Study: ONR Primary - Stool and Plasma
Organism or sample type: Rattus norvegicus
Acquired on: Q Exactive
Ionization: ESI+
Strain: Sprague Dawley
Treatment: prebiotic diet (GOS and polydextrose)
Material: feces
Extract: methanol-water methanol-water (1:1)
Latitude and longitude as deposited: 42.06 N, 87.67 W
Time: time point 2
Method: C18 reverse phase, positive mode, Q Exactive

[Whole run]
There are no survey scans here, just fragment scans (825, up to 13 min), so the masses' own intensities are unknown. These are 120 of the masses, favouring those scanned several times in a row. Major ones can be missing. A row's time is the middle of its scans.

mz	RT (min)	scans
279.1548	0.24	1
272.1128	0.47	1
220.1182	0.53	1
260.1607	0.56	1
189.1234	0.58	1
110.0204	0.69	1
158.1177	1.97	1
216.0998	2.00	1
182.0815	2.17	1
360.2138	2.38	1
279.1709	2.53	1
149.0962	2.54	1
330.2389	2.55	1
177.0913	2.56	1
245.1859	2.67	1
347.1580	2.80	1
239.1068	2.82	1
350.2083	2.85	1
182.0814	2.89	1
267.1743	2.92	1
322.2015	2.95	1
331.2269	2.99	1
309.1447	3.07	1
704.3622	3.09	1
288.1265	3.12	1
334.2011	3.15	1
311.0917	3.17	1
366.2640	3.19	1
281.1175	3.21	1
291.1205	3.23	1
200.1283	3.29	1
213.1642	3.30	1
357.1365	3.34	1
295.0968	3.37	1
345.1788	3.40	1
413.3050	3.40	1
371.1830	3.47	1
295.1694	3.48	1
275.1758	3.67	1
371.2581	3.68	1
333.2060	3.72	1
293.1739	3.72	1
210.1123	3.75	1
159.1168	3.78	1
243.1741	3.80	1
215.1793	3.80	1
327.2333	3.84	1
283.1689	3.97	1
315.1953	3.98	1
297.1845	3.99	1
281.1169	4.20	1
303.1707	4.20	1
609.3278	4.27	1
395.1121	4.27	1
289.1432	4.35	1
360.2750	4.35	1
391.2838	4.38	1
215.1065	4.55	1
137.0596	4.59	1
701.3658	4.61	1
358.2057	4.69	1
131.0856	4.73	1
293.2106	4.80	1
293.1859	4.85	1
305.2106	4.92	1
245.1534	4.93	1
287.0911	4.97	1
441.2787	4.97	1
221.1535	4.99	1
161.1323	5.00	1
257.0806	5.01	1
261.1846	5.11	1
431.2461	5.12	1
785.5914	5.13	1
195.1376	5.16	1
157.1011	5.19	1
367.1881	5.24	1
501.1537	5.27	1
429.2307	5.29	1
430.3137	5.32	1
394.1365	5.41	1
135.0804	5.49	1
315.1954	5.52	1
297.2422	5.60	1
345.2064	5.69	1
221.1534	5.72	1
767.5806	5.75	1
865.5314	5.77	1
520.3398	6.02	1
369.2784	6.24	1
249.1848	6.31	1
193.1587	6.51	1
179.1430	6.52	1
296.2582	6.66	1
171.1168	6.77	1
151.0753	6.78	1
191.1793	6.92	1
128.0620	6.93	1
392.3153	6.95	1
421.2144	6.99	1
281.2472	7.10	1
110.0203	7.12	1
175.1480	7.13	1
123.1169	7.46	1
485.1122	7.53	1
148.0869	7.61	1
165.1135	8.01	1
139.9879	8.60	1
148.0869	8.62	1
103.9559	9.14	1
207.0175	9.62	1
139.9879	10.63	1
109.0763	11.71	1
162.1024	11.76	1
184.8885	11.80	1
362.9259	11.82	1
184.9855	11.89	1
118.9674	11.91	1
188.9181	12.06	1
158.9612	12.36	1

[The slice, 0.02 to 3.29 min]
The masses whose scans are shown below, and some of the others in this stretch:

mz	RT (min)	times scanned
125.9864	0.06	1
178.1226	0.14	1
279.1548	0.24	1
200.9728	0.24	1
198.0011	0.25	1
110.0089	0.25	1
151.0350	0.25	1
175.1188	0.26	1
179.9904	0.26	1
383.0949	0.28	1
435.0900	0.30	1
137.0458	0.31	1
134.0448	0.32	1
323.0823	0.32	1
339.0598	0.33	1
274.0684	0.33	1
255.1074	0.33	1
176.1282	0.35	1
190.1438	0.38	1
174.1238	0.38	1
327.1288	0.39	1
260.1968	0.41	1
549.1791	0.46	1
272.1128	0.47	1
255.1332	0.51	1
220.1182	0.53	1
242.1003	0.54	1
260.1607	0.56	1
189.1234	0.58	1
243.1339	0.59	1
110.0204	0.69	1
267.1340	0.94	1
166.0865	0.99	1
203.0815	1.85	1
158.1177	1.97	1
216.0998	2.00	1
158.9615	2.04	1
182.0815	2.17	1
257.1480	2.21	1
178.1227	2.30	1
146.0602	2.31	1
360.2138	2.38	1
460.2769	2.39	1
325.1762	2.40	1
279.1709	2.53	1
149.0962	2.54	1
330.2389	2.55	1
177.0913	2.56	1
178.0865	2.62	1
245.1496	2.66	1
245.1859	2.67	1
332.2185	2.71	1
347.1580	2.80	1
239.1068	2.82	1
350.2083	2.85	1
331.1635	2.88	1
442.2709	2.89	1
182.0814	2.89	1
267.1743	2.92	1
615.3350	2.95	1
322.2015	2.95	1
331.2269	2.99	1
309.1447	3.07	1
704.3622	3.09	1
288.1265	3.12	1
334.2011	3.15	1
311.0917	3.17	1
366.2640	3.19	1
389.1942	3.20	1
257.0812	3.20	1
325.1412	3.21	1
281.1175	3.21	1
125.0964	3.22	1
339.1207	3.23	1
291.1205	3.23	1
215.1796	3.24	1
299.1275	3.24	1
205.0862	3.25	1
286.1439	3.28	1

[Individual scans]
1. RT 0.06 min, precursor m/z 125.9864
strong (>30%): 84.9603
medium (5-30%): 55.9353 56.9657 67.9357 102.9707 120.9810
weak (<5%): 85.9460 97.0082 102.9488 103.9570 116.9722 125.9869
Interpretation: Reads as calcium adduct ion (CaC3H4NO2+).

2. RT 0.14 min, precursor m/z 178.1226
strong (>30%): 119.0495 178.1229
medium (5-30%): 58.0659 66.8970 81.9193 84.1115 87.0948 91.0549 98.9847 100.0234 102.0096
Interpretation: Ion C11H16NO+, likely [M+H]+ of C11H15NO; structure open. A better scan would help confirm this.
Fragment ions:
  58.0659: C3H8N+
  91.0549: C7H7+
  119.0495: C8H7O+
  178.1229: precursor
Structure candidates for C11H16NO [M]+, most likely first:
  trimethyl(phenacyl)azanium, C[N+](C)(C)CC(=O)c1ccccc1, p=0.07
  [(E)-2-(4-hydroxyphenyl)ethenyl]-trimethylazanium, C[N+](C)(C)C=Cc1ccc(O)cc1, p=0.03
  not listed, p=0.90

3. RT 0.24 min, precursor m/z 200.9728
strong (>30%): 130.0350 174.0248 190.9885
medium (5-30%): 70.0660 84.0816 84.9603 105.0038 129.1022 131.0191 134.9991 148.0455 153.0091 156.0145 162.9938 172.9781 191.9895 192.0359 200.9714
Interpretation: Reads as calcium adduct ion (CaC8H3NO3+). A better scan would help confirm this.

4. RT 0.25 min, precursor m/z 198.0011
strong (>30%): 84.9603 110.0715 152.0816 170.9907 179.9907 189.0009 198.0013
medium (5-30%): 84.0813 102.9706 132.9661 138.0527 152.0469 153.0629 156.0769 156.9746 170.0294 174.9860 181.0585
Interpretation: Reads as inorganic or metal-containing ion. A better scan would help confirm this.

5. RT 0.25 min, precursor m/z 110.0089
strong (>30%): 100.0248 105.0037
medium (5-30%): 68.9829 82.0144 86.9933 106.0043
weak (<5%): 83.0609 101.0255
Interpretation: Reads as magnesium adduct ion (MgC3H4NO2+).

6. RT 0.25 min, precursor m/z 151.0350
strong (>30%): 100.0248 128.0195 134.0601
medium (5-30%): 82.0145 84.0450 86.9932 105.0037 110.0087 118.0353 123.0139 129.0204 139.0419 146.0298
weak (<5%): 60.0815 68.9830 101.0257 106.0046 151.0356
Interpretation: Reads as magnesium adduct ion (MgC5H7N2O2+).

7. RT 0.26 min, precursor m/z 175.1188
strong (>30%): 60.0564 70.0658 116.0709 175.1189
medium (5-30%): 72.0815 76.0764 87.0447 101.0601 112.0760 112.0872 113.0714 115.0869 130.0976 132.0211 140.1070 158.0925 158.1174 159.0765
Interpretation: [M+H]+ of C6H14N4O2; a weak lead is Arginine, NC(N)=NCCCC(N)C(=O)O or something close to it. Class: Carboxylic acids and derivatives.
Fragment ions:
  70.0658: C4H8N+
  72.0815: C4H10N+
  76.0764: C3H10NO+
  87.0447: C4H7O2+
  112.0872: C5H10N3+
  113.0714: C5H9N2O+
  115.0869: C5H11N2O+
  116.0709: C5H10NO2+
  130.0976: C5H12N3O+
  158.0925: C6H12N3O2+
  175.1189: precursor
Structure candidates for C6H14N4O2 [M+H]+, most likely first:
  Arginine, NC(N)=NCCCC(N)C(=O)O, p=0.45
  not listed, p=0.55

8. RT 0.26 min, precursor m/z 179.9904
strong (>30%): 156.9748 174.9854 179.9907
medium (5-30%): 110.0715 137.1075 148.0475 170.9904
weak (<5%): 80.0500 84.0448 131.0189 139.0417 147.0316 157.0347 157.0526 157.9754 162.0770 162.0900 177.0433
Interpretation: Reads as inorganic or metal-containing ion. A better scan would help confirm this.

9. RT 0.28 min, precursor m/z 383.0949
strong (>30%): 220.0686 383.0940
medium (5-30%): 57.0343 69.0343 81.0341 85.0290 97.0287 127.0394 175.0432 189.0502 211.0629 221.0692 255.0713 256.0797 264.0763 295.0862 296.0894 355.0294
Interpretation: Best ion formula, uncertain: C15H20NaO10+. Another ion of the same compound would help confirm this.

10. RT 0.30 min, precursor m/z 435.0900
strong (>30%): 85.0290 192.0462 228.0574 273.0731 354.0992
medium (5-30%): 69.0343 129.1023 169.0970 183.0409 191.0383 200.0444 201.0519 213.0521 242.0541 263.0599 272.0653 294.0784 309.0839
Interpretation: Low-mass fragments fit 129.1023 C6H13N2O+, 85.0290 C4H5O2+.

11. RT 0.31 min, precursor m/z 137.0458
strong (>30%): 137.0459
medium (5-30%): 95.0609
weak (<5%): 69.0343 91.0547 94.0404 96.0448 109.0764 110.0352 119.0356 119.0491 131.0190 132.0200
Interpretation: Ion formula C5H5N4O+; adduct and structure open.

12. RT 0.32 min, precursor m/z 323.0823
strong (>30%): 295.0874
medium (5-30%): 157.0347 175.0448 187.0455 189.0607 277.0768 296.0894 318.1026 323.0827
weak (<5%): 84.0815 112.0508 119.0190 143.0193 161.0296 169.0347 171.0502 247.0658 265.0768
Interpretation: Mass differences fit CO to 295.0874, CH2O2 to 277.0768. Tentative formulas, best first: C16H16N2NaO2S+, score 0.09.

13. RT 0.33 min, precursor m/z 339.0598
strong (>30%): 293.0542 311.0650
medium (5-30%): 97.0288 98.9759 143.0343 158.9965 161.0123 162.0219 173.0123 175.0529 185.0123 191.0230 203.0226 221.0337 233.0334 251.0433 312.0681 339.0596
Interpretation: Reads as metal adduct ion.

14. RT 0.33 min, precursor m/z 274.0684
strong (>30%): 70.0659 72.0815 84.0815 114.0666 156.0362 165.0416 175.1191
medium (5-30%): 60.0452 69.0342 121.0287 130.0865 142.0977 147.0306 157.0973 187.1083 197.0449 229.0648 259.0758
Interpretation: Low-mass fragments fit 157.0973 C7H13N2O2+, 142.0977 C6H12N3O+, 130.0865 C6H12NO2+, 114.0666 C4H8N3O+, 84.0815 C5H10N+, 72.0815 C4H10N+, 69.0342 C4H5O+. Often a marker: 84.0815 (lysine or pipecolate immonium); isomers are possible.

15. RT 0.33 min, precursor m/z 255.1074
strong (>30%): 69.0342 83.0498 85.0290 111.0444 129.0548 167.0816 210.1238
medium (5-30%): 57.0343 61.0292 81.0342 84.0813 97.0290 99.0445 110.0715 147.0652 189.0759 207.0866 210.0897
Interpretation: Low-mass fragments fit 167.0816 C8H11N2O2+, 110.0715 C5H8N3+, 97.0290 C5H5O2+, 85.0290 C4H5O2+, 84.0813 C5H10N+, 83.0498 C5H7O+, 81.0342 C5H5O+, 69.0342 C4H5O+. Often a marker: 84.0813 (lysine or pipecolate immonium); isomers are possible.

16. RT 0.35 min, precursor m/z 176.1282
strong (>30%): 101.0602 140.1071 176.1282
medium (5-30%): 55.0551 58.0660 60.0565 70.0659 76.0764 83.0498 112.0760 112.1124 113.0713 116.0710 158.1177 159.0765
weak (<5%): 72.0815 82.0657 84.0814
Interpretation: [M+H]+ of C8H17NO3; best candidate, uncertain: 5-(2-hydroxypropylamino)pentanoic acid, CC(O)CNCCCCC(=O)O.
Fragment ions:
  55.0551: C4H7+
  58.0660: C3H8N+
  70.0659: C4H8N+
  72.0815: C4H10N+
  76.0764: C3H10NO+
  82.0657: C5H8N+
  83.0498: C5H7O+
  84.0814: C5H10N+
  101.0602: C5H9O2+
  112.0760: C6H10NO+
  112.1124: C7H14N+
  116.0710: C5H10NO2+
  140.1071: C8H14NO+
  158.1177: C8H16NO2+
  176.1282: precursor
Structure candidates for C8H17NO3 [M+H]+, most likely first:
  5-(2-hydroxypropylamino)pentanoic acid, CC(O)CNCCCCC(=O)O, p=0.62
  5-(3-hydroxypropylamino)pentanoic acid, O=C(O)CCCCNCCCO, p=0.09
  not listed, p=0.29

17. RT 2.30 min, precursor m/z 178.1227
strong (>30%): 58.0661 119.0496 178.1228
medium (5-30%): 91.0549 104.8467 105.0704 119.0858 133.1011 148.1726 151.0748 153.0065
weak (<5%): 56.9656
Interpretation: Ion formula C11H16NO+; adduct and structure open.
Fragment ions:
  58.0661: C3H8N+
  91.0549: C7H7+
  105.0704: C8H9+
  119.0496: C8H7O+
  119.0858: C9H11+
  133.1011: C10H13+
  178.1228: precursor
Structure candidates for C11H16NO [M]+, most likely first:
  (3-formylphenyl)methyl-trimethylazanium, C[N+](C)(C)Cc1cccc(C=O)c1, p=0.08
  (2-formylphenyl)methyl-trimethylazanium, C[N+](C)(C)Cc1ccccc1C=O, p=0.05
  not listed, p=0.87

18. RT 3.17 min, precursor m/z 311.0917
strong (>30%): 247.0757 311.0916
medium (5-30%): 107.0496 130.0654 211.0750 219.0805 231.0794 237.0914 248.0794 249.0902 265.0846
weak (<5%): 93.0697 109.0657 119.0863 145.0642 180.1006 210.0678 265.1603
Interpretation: Ion C18H15O5+, likely [M+H]+ of C18H14O5; structure open.
Fragment ions:
  107.0496: C7H7O+
  211.0750: C14H11O2+
  219.0805: C16H11O+
  237.0914: C16H13O2+
  247.0757: C17H11O2+
  311.0916: precursor

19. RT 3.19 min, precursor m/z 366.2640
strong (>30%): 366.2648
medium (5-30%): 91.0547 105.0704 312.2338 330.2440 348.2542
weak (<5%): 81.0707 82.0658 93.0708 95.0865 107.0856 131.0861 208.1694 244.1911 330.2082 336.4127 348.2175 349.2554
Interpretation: Ion C21H36NO4+, likely [M+H]+ of C21H35NO4; structure open.
Fragment ions:
  81.0707: C6H9+
  82.0658: C5H8N+
  91.0547: C7H7+
  93.0708: C7H9+
  95.0865: C7H11+
  105.0704: C8H9+
  107.0856: C8H11+
  131.0861: C10H11+
  208.1694: C13H22NO+
  244.1911: C13H26NO3+
  312.2338: C21H30NO+
  330.2440: C21H32NO2+
  348.2542: C21H34NO3+
  366.2648: precursor

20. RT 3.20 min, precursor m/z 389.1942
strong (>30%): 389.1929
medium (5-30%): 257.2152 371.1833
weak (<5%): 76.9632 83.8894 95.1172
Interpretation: Ion formula C20H30NaO6+; adduct and structure open. A better scan would help confirm this.

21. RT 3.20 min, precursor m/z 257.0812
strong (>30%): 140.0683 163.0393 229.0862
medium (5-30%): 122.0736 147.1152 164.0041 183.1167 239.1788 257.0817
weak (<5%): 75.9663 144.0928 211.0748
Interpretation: Ion formula C15H13O4+; adduct and structure open. A better scan would help confirm this.

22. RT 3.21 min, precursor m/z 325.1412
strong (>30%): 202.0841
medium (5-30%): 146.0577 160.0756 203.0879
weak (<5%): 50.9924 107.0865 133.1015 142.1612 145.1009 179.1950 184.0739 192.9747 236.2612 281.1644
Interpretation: Tentative formulas, best first: C13H26O7P+, score 0.33.

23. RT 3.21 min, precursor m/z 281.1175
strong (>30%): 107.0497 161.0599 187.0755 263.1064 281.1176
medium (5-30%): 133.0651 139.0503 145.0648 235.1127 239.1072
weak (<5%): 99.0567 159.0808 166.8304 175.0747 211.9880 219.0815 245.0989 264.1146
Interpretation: Ion formula C18H17O3+; adduct and structure open.
Fragment ions:
  107.0497: C7H7O+
  133.0651: C9H9O+
  145.0648: C10H9O+
  159.0808: C11H11O+
  161.0599: C10H9O2+
  175.0747: C11H11O2+
  187.0755: C12H11O2+
  235.1127: C17H15O+
  239.1072: C16H15O2+
  263.1064: C18H15O2+
  281.1176: precursor

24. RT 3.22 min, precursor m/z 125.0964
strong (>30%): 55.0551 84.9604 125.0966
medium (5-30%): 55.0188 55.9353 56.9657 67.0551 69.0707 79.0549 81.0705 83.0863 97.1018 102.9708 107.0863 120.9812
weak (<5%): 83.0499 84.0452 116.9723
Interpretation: Ion C8H13O+, likely [M+H]+ of C8H12O; structure open. Much of the strong signal is not assigned to this ion.

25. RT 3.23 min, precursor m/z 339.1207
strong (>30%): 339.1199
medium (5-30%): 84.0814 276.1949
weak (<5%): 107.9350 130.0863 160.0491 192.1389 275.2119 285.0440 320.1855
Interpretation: Low-mass fragments fit 130.0863 C6H12NO2+, 84.0814 C5H10N+. Often a marker: 84.0814 (lysine or pipecolate immonium); isomers are possible.

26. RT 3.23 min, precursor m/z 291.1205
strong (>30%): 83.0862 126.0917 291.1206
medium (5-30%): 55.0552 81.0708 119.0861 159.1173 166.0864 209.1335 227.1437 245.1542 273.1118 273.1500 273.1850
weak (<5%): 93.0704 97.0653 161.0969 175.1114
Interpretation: Best ion formula, uncertain: C14H20NaO5+. A better scan would help confirm this.

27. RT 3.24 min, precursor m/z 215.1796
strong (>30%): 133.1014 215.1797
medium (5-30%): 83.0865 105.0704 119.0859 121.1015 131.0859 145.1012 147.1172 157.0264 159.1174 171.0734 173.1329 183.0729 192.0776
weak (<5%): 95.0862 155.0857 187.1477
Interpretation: Ion formula C16H23+; adduct and structure open.
Fragment ions:
  83.0865: C6H11+
  95.0862: C7H11+
  105.0704: C8H9+
  119.0859: C9H11+
  121.1015: C9H13+
  131.0859: C10H11+
  133.1014: C10H13+
  145.1012: C11H13+
  147.1172: C11H15+
  159.1174: C12H15+
  173.1329: C13H17+
  187.1477: C14H19+
  215.1797: precursor

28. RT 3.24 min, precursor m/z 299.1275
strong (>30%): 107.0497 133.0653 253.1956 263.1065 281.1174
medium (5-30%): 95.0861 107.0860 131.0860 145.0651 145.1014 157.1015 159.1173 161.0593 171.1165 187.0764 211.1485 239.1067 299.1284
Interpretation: Ion formula C18H19O4+; adduct and structure open.
Fragment ions:
  95.0861: C7H11+
  107.0497: C7H7O+
  107.0860: C8H11+
  131.0860: C10H11+
  133.0653: C9H9O+
  145.0651: C10H9O+
  145.1014: C11H13+
  157.1015: C12H13+
  159.1173: C12H15+
  161.0593: C10H9O2+
  171.1165: C13H15+
  187.0764: C12H11O2+
  211.1485: C16H19+
  239.1067: C16H15O2+
  263.1065: C18H15O2+
  281.1174: C18H17O3+
  299.1284: precursor

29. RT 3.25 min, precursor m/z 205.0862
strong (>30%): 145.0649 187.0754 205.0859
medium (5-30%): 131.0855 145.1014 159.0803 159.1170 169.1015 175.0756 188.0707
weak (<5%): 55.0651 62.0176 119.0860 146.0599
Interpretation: Ion formula C12H13O3+; adduct and structure open.
Fragment ions:
  119.0860: C9H11+
  131.0855: C10H11+
  145.0649: C10H9O+
  159.0803: C11H11O+
  175.0756: C11H11O2+
  187.0754: C12H11O2+
  205.0859: precursor

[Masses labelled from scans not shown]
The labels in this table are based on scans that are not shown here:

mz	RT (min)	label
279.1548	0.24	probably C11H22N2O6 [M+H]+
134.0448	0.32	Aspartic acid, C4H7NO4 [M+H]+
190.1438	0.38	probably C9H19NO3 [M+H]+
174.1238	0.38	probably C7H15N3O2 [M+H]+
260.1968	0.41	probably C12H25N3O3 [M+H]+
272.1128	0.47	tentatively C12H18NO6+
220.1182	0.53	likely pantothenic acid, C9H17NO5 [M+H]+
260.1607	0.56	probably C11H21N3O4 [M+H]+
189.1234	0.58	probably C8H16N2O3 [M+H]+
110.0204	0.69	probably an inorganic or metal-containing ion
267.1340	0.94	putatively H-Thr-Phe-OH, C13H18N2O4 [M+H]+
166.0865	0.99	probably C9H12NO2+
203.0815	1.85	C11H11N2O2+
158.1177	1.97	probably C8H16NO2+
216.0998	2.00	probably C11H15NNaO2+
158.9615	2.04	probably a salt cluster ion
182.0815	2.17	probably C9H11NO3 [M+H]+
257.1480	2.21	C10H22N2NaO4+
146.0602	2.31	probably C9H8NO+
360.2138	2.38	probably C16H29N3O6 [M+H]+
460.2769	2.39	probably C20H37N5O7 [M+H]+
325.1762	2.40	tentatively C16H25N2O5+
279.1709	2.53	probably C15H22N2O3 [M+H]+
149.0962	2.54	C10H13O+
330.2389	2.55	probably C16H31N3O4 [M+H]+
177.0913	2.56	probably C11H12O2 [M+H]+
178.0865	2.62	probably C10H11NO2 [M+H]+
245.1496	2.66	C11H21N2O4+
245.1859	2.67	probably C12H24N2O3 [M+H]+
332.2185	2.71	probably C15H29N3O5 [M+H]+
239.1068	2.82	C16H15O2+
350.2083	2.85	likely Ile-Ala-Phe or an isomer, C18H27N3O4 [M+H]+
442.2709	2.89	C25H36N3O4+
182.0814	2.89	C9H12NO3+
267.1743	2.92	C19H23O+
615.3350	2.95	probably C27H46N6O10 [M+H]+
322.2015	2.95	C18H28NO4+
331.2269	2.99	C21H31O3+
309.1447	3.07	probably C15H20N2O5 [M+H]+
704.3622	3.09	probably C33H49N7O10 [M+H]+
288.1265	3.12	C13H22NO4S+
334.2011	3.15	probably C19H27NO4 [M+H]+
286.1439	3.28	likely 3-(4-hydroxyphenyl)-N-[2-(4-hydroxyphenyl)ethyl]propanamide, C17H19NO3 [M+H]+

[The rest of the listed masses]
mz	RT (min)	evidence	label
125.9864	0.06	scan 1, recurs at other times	probably a calcium adduct ion (perhaps background, or a peak's tail)
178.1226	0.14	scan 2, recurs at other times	probably C11H15NO [M+H]+ (perhaps background, or a peak's tail)
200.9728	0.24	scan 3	probably a calcium adduct ion
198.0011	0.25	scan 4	probably an inorganic or metal-containing ion
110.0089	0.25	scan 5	probably a magnesium adduct ion
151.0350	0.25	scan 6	probably a magnesium adduct ion
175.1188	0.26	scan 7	tentatively Arginine or an isomer, C6H14N4O2 [M+H]+
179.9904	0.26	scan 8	probably an inorganic or metal-containing ion
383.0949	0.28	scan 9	tentatively C15H20NaO10+
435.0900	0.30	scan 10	no label
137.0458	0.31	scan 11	probably C5H5N4O+
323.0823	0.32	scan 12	no label
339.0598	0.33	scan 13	probably a metal adduct ion
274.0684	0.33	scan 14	no label
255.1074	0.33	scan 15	no label
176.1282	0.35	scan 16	tentatively 5-(2-hydroxypropylamino)pentanoic acid, C8H17NO3 [M+H]+
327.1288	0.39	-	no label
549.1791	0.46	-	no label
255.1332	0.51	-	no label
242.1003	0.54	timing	probably [M+Na]+ of the molecule that gives 220.1182 (likely pantothenic acid)
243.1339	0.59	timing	probably [M+H-NH3]+ of the molecule that gives 260.1607 (C11H21N3O4)
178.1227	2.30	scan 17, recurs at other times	C11H16NO+ (perhaps background, or a peak's tail)
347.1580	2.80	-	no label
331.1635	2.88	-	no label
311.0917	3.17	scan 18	probably C18H14O5 [M+H]+
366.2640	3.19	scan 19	probably C21H35NO4 [M+H]+
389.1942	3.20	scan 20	probably C20H30NaO6+
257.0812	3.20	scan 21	probably C15H13O4+
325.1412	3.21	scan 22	no label
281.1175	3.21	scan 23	C18H17O3+
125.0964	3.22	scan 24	probably C8H12O [M+H]+ (the spectrum may be mixed)
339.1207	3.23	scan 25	no label
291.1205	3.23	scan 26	tentatively C14H20NaO5+
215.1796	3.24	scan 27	C16H23+
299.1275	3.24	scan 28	C18H19O4+
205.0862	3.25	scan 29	C12H13O3+

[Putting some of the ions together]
- At 0.53 min, 2 masses probably come from one molecule, likely pantothenic acid (C9H17NO5): 220.1182 [M+H]+ and 242.1003 [M+Na]+.
- At 0.56 min, 2 masses probably come from one molecule, C11H21N3O4: 260.1607 [M+H]+ and 243.1339 [M+H-NH3]+.